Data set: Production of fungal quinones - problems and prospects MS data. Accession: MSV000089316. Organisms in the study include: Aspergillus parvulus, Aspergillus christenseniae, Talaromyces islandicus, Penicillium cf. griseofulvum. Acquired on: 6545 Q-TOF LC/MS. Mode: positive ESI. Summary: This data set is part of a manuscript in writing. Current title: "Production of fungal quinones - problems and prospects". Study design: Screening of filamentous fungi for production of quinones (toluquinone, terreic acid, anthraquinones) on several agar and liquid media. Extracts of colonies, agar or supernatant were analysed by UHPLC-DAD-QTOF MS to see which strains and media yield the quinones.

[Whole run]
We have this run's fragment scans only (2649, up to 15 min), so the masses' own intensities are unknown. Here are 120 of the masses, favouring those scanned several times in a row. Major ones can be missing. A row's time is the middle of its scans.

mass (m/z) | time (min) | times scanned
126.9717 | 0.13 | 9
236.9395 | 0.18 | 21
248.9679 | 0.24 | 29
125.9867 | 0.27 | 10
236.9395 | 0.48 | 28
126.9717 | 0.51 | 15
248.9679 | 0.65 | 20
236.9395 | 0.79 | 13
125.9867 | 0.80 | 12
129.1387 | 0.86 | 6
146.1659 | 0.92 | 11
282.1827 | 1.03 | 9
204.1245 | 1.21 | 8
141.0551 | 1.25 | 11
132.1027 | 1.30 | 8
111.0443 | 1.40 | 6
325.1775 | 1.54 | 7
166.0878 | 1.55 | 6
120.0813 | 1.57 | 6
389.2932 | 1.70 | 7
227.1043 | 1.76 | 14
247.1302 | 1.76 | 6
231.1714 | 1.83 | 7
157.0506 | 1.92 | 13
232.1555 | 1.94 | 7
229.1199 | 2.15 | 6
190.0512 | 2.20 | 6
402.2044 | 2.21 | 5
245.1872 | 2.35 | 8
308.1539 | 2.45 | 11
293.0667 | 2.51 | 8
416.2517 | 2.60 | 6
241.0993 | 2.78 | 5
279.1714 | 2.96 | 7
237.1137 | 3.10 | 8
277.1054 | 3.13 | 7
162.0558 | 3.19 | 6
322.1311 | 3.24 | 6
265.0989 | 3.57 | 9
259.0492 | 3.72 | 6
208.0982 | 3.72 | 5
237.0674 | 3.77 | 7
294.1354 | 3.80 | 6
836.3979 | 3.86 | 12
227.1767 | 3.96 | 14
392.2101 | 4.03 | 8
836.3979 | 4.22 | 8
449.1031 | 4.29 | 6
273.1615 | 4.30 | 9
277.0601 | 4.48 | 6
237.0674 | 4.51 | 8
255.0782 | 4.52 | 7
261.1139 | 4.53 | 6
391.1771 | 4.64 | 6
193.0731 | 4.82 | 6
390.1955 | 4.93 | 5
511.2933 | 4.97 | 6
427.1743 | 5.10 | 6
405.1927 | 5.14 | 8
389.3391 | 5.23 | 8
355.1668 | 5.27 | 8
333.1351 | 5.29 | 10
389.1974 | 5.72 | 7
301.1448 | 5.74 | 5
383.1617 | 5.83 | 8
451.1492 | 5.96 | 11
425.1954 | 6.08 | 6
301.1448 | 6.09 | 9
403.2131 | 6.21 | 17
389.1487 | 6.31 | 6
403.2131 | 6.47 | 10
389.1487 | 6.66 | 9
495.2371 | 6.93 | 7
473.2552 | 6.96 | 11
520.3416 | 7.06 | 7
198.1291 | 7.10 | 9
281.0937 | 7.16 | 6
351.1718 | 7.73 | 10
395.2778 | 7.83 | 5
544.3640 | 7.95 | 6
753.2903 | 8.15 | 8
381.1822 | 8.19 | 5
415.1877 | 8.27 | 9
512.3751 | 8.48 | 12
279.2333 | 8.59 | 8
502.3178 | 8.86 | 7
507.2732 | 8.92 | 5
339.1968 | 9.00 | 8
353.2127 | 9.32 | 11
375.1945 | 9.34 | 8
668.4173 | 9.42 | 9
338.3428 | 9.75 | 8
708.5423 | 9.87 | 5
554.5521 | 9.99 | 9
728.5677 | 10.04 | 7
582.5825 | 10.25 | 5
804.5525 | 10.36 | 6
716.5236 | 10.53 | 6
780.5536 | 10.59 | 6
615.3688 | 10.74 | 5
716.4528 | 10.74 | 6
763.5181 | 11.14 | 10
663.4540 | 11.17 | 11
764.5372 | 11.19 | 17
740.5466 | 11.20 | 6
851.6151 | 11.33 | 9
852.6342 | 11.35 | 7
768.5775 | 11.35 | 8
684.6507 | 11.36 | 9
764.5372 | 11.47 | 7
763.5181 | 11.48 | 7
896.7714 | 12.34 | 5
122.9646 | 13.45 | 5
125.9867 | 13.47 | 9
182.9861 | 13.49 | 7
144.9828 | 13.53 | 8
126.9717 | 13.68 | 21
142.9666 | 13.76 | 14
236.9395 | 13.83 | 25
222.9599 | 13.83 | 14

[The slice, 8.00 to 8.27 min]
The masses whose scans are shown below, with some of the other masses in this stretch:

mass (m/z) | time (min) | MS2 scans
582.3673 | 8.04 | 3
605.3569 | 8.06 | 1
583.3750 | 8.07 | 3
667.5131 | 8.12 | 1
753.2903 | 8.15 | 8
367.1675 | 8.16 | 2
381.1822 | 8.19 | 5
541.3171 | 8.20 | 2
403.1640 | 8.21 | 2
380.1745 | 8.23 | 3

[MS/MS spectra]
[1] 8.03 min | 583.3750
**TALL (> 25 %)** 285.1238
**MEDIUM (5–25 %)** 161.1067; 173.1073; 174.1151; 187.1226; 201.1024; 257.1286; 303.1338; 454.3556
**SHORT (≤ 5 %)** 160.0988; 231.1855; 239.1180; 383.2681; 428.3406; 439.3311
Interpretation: Small ions: 161.1067 C10H13N2+. Candidate ion formulas, none certain: C27H56N2O9P+ 0.30; C34H51N2O6+ 0.11.

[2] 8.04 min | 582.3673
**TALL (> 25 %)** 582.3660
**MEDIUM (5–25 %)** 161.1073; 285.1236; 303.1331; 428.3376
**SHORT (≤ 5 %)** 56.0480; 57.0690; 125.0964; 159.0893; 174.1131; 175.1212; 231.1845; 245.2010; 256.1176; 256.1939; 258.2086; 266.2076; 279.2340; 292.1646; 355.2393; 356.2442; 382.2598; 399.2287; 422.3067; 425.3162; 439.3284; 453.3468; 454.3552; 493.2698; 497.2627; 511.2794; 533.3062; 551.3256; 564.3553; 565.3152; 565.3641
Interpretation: Small ions: 125.0964 C8H13O+, 57.0690 C4H9+.

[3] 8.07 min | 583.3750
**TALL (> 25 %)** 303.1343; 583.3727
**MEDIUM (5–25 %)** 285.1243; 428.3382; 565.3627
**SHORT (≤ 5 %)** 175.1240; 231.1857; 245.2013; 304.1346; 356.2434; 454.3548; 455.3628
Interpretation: Candidate ion formulas, none certain: C27H56N2O9P+ 0.38; C34H51N2O6+ 0.37; C32H52N2NaO6+ 0.25.

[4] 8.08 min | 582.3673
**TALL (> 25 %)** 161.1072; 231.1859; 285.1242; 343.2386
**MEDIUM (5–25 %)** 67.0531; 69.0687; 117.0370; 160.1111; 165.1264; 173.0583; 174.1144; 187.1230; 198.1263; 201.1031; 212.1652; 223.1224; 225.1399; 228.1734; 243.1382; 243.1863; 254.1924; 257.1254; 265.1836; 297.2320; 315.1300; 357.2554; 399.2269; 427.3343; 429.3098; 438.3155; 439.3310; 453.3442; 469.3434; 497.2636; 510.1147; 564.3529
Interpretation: Small ions: 160.1111 C11H14N+, 69.0687 C5H9+.

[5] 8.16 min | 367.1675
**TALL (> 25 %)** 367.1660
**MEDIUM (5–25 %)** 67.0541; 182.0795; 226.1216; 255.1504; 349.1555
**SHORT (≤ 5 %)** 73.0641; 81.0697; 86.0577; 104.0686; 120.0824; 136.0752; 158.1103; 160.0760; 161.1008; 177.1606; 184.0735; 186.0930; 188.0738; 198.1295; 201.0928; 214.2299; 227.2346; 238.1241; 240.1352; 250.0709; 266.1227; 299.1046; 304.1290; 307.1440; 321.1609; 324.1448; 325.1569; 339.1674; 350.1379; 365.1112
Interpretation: [M+H]+ of C21H22N2O4; best candidate, uncertain: Speradine a, CC(=O)C1=C(O)C2C3C4C(=O)N(C)c5cccc(c54)CC3C(C)(C)N2C1=O.
Assigned peaks:
- 367.1660 C21H23N2O4+ (precursor)
- 350.1379 C21H20NO4+ loss of NH3
- 349.1555 C21H21N2O3+ loss of H2O
- 339.1674 C20H23N2O3+ loss of CO
- 324.1448 C19H20N2O3+•
- 321.1609 C20H21N2O2+ loss of CH2O2
- 307.1440 C19H19N2O2+ loss of C2H4O2
- 226.1216 C15H16NO+
- 182.0795 C9H12NO3+
- 160.0760 C10H10NO+
- 136.0752 C8H10NO+
- 81.0697 C6H9+
- 73.0641 C4H9O+
- 67.0541 C5H7+
Possible structures for C21H22N2O4 [M+H]+ (probability):
- Speradine a, CC(=O)C1=C(O)C2C3C4C(=O)N(C)c5cccc(c54)CC3C(C)(C)N2C1=O (0.65)
- none of these (0.35)

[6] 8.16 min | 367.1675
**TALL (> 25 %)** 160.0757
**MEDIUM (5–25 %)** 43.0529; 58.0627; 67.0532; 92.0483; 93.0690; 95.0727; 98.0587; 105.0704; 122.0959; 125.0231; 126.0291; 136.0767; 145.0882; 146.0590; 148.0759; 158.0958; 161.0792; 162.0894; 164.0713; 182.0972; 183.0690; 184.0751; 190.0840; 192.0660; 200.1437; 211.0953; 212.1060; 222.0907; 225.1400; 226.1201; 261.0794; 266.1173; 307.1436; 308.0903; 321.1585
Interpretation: C21H23N2O4+; most likely C21H22N2O4 as [M+H]+. No structure assigned.
Assigned peaks:
- 321.1585 C20H21N2O2+ loss of CH2O2
- 308.0903 C18H14NO4+ loss of C3H9N
- 307.1436 C19H19N2O2+ loss of C2H4O2
- 266.1173 C17H16NO2+
- 226.1201 C12H18O4+•
- 222.0907 C15H12NO+
- 212.1060 C14H14NO+
- 211.0953 C11H15O4+
- 200.1437 C14H18N+
- 192.0660 C10H10NO3+
- 184.0751 C12H10NO+
- 164.0713 C9H10NO2+
- 160.0757 C10H10NO+
- 158.0958 C11H12N+
- 148.0759 C9H10NO+
- 146.0590 C9H8NO+
- 145.0882 C10H11N+•
- 125.0231 C6H5O3+
- 122.0959 C8H12N+
- 105.0704 C8H9+
- 98.0587 C5H8NO+
- 93.0690 C7H9+
- 92.0483 C6H6N+
- 67.0532 C5H7+

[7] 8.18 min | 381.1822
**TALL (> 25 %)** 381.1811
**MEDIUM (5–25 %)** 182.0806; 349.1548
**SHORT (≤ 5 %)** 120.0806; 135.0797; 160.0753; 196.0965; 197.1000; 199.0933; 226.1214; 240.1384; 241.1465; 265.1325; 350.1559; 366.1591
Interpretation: C22H25N2O4+; most likely C22H24N2O4 as [M+H]+. No structure assigned.
Assigned peaks:
- 381.1811 C22H25N2O4+ (precursor)
- 349.1548 C21H21N2O3+ loss of CH4O
- 240.1384 C16H18NO+
- 196.0965 C10H14NO3+
- 182.0806 C9H12NO3+
- 120.0806 C8H10N+

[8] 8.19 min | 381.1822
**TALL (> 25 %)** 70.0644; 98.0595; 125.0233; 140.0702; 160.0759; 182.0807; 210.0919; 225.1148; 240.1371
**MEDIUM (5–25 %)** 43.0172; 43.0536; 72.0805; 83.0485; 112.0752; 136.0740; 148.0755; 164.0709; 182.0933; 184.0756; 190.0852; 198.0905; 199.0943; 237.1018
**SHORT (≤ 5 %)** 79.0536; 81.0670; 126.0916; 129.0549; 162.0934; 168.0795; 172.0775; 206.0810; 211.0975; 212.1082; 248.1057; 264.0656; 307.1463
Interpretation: C22H25N2O4+; most likely C22H24N2O4 as [M+H]+. No structure assigned.
Assigned peaks:
- 240.1371 C16H18NO+
- 237.1018 C15H13N2O+
- 225.1148 C15H15NO+•
- 210.0919 C14H12NO+
- 206.0810 C11H12NO3+
- 198.0905 C13H12NO+
- 190.0852 C11H12NO2+
- 184.0756 C12H10NO+
- 182.0933 C10H14O3+•
- 182.0807 C9H12NO3+
- 168.0795 C12H10N+
- 164.0709 C9H10NO2+
- 160.0759 C10H10NO+
- 148.0755 C9H10NO+
- 140.0702 C7H10NO2+
- 125.0233 C6H5O3+
- 112.0752 C6H10NO+
- 98.0595 C5H8NO+
- 83.0485 C5H7O+
- 79.0536 C6H7+
- 72.0805 C4H10N+
- 70.0644 C4H8N+
- 43.0536 C3H7+
- 43.0172 C2H3O+

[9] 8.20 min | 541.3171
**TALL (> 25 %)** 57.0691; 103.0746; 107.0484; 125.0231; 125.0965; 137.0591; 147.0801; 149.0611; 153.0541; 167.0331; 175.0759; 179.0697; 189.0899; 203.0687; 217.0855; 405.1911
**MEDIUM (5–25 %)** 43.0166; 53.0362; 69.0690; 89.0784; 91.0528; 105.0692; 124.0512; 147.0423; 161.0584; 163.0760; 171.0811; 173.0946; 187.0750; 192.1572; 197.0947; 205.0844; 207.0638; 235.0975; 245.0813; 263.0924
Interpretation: [M+H]+ of C32H44O7; best candidate, uncertain: Ciclesonide, CC(C)C(=O)OCC(=O)C12OC(C3CCCCC3)OC1CC1C3CCC4=CC(=O)C=CC4(C)C3C(O)CC12C.
Assigned peaks:
- 405.1911 C22H29O7+
- 263.0924 C14H15O5+
- 245.0813 C14H13O4+
- 217.0855 C13H13O3+
- 207.0638 C11H11O4+
- 205.0844 C12H13O3+
- 203.0687 C12H11O3+
- 197.0947 C14H13O+
- 189.0899 C12H13O2+
- 187.0750 C12H11O2+
- 179.0697 C10H11O3+
- 175.0759 C11H11O2+
- 173.0946 C12H13O+
- 171.0811 C12H11O+
- 167.0331 C8H7O4+
- 163.0760 C10H11O2+
- 161.0584 C10H9O2+
- 153.0541 C8H9O3+
- 147.0801 C10H11O+
- 137.0591 C8H9O2+
- 125.0965 C8H13O+
- 125.0231 C6H5O3+
- 124.0512 C7H8O2+•
- 107.0484 C7H7O+
- 105.0692 C8H9+
- 103.0746 C5H11O2+
- 69.0690 C5H9+
- 57.0691 C4H9+
- 43.0166 C2H3O+

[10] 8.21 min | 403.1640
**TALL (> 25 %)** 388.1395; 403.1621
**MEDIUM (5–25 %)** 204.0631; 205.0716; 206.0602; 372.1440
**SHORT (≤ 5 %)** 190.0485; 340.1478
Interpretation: Elutes with scan 7, and together they fit one molecule, C22H24N2O4, as [M+H]+ there and [M+Na]+ here. The ion is then C22H24N2NaO4+.
Assigned peaks:
- 403.1621 C22H24N2NaO4+ (precursor)
- 388.1395 C21H21N2NaO4+•
- 372.1440 C21H21N2NaO3+•
- 206.0602 C14H8NO+
- 204.0631 C9H11NNaO3+

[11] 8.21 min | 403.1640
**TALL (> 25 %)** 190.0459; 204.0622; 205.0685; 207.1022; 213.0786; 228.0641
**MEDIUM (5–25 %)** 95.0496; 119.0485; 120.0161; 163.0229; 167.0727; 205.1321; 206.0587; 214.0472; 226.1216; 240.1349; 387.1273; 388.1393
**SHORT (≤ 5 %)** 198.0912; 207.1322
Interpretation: Comes out with scan 7, and together they fit one molecule, C22H24N2O4, as [M+H]+ there and [M+Na]+ here. The ion is then C22H24N2NaO4+.
Assigned peaks:
- 388.1393 C21H21N2NaO4+•
- 240.1349 C14H19NNaO+
- 228.0641 C13H10NO3+
- 226.1216 C15H16NO+
- 214.0472 C10H9NNaO3+
- 213.0786 C13H11NO2+•
- 207.1022 C12H15O3+
- 206.0587 C14H8NO+
- 205.1321 C12H17N2O+
- 204.0622 C9H11NNaO3+
- 190.0459 C8H9NNaO3+
- 167.0727 C12H9N+•
- 119.0485 C8H7O+
- 95.0496 C6H7O+

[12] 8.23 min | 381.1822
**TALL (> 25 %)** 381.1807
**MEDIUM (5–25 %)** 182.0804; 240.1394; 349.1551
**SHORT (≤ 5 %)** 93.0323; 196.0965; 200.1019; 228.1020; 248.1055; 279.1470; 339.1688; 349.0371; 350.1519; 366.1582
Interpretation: C22H25N2O4+; most likely C22H24N2O4 as [M+H]+. No structure assigned.
Assigned peaks:
- 381.1807 C22H25N2O4+ (precursor)
- 366.1582 C21H22N2O4+•
- 349.1551 C21H21N2O3+ loss of CH4O
- 339.1688 C20H23N2O3+ loss of C2H2O
- 196.0965 C10H14NO3+
- 182.0804 C9H12NO3+

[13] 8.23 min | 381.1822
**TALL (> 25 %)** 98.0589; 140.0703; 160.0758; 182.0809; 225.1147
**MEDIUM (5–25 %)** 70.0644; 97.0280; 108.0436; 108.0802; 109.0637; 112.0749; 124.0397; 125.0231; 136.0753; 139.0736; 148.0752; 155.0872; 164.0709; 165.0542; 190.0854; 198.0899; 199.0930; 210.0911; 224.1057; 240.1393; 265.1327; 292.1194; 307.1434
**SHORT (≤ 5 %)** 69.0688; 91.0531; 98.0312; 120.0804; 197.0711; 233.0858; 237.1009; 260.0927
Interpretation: C22H25N2O4+; most likely C22H24N2O4 as [M+H]+. No structure assigned.
Assigned peaks:
- 307.1434 C19H19N2O2+ loss of C3H6O2
- 265.1327 C17H17N2O+
- 260.0927 C14H14NO4+
- 240.1393 C16H18NO+
- 237.1009 C15H13N2O+
- 225.1147 C15H15NO+•
- 224.1057 C15H14NO+
- 210.0911 C14H12NO+
- 198.0899 C13H12NO+
- 190.0854 C11H12NO2+
- 182.0809 C9H12NO3+
- 165.0542 C9H9O3+
- 164.0709 C9H10NO2+
- 160.0758 C10H10NO+
- 148.0752 C9H10NO+
- 140.0703 C7H10NO2+
- 136.0753 C8H10NO+
- 125.0231 C6H5O3+
- 124.0397 C6H6NO2+
- 120.0804 C8H10N+
- 112.0749 C6H10NO+
- 109.0637 C7H9O+
- 108.0802 C7H10N+
- 108.0436 C6H6NO+
- 98.0589 C5H8NO+
- 97.0280 C5H5O2+
- 91.0531 C7H7+
- 70.0644 C4H8N+
- 69.0688 C5H9+

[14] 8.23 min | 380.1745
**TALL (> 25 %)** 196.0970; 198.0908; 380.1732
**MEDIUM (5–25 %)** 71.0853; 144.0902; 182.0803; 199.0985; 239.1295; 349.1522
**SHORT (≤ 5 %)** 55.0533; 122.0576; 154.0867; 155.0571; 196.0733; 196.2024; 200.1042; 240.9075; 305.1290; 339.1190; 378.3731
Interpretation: Small ions: 154.0867 C8H12NO2+, 71.0853 C5H11+, 55.0533 C4H7+.

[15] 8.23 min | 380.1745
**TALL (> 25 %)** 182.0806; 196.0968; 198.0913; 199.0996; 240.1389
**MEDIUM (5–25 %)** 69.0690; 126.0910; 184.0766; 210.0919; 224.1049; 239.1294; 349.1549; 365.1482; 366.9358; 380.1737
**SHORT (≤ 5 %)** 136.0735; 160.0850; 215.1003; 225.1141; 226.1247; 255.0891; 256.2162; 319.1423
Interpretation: Best formula C17H22FN5O4 as [M+H]+; not identified further.
Assigned peaks:
- 380.1737 C17H23FN5O4+ (precursor)
- 184.0766 C9H11FNO2+
- 126.0910 C7H12NO+
- 69.0690 C5H9+

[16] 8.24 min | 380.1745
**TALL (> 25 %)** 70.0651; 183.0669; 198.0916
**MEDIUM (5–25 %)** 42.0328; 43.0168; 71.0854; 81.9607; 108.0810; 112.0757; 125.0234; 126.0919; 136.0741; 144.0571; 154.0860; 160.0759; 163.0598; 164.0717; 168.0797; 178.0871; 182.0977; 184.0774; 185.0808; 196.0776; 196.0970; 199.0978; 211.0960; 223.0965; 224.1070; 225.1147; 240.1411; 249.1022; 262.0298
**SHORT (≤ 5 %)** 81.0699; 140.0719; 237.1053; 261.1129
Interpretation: Small ions: 126.0919 C7H12NO+, 125.0234 C6H5O3+, 112.0757 C6H10NO+, 108.0810 C7H10N+, 71.0854 C5H11+, 70.0651 C4H8N+, 43.0168 C2H3O+, 42.0328 C2H4N+. Commonly read as 70.0651 (proline immonium), though other structures fit. Candidate ion formulas, none certain: C16H30NO7S+ 0.28.

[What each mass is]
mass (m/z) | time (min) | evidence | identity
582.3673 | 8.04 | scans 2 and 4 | unassigned
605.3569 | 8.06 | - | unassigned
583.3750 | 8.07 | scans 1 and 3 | unassigned
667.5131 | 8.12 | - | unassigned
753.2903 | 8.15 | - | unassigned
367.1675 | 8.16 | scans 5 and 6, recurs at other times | tentatively Speradine a, C21H22N2O4 [M+H]+ (perhaps background, or a peak's tail)
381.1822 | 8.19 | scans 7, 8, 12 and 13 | probably C22H24N2O4 [M+H]+
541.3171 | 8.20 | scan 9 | tentatively Ciclesonide, C32H44O7 [M+H]+
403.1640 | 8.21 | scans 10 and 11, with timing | probably [M+Na]+ of the molecule that gives 381.1822 (C22H24N2O4)
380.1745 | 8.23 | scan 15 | probably C17H22FN5O4 [M+H]+

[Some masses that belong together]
- At 8.19 min, 2 masses probably come from one molecule, C22H24N2O4: 381.1822 [M+H]+ and 403.1640 [M+Na]+.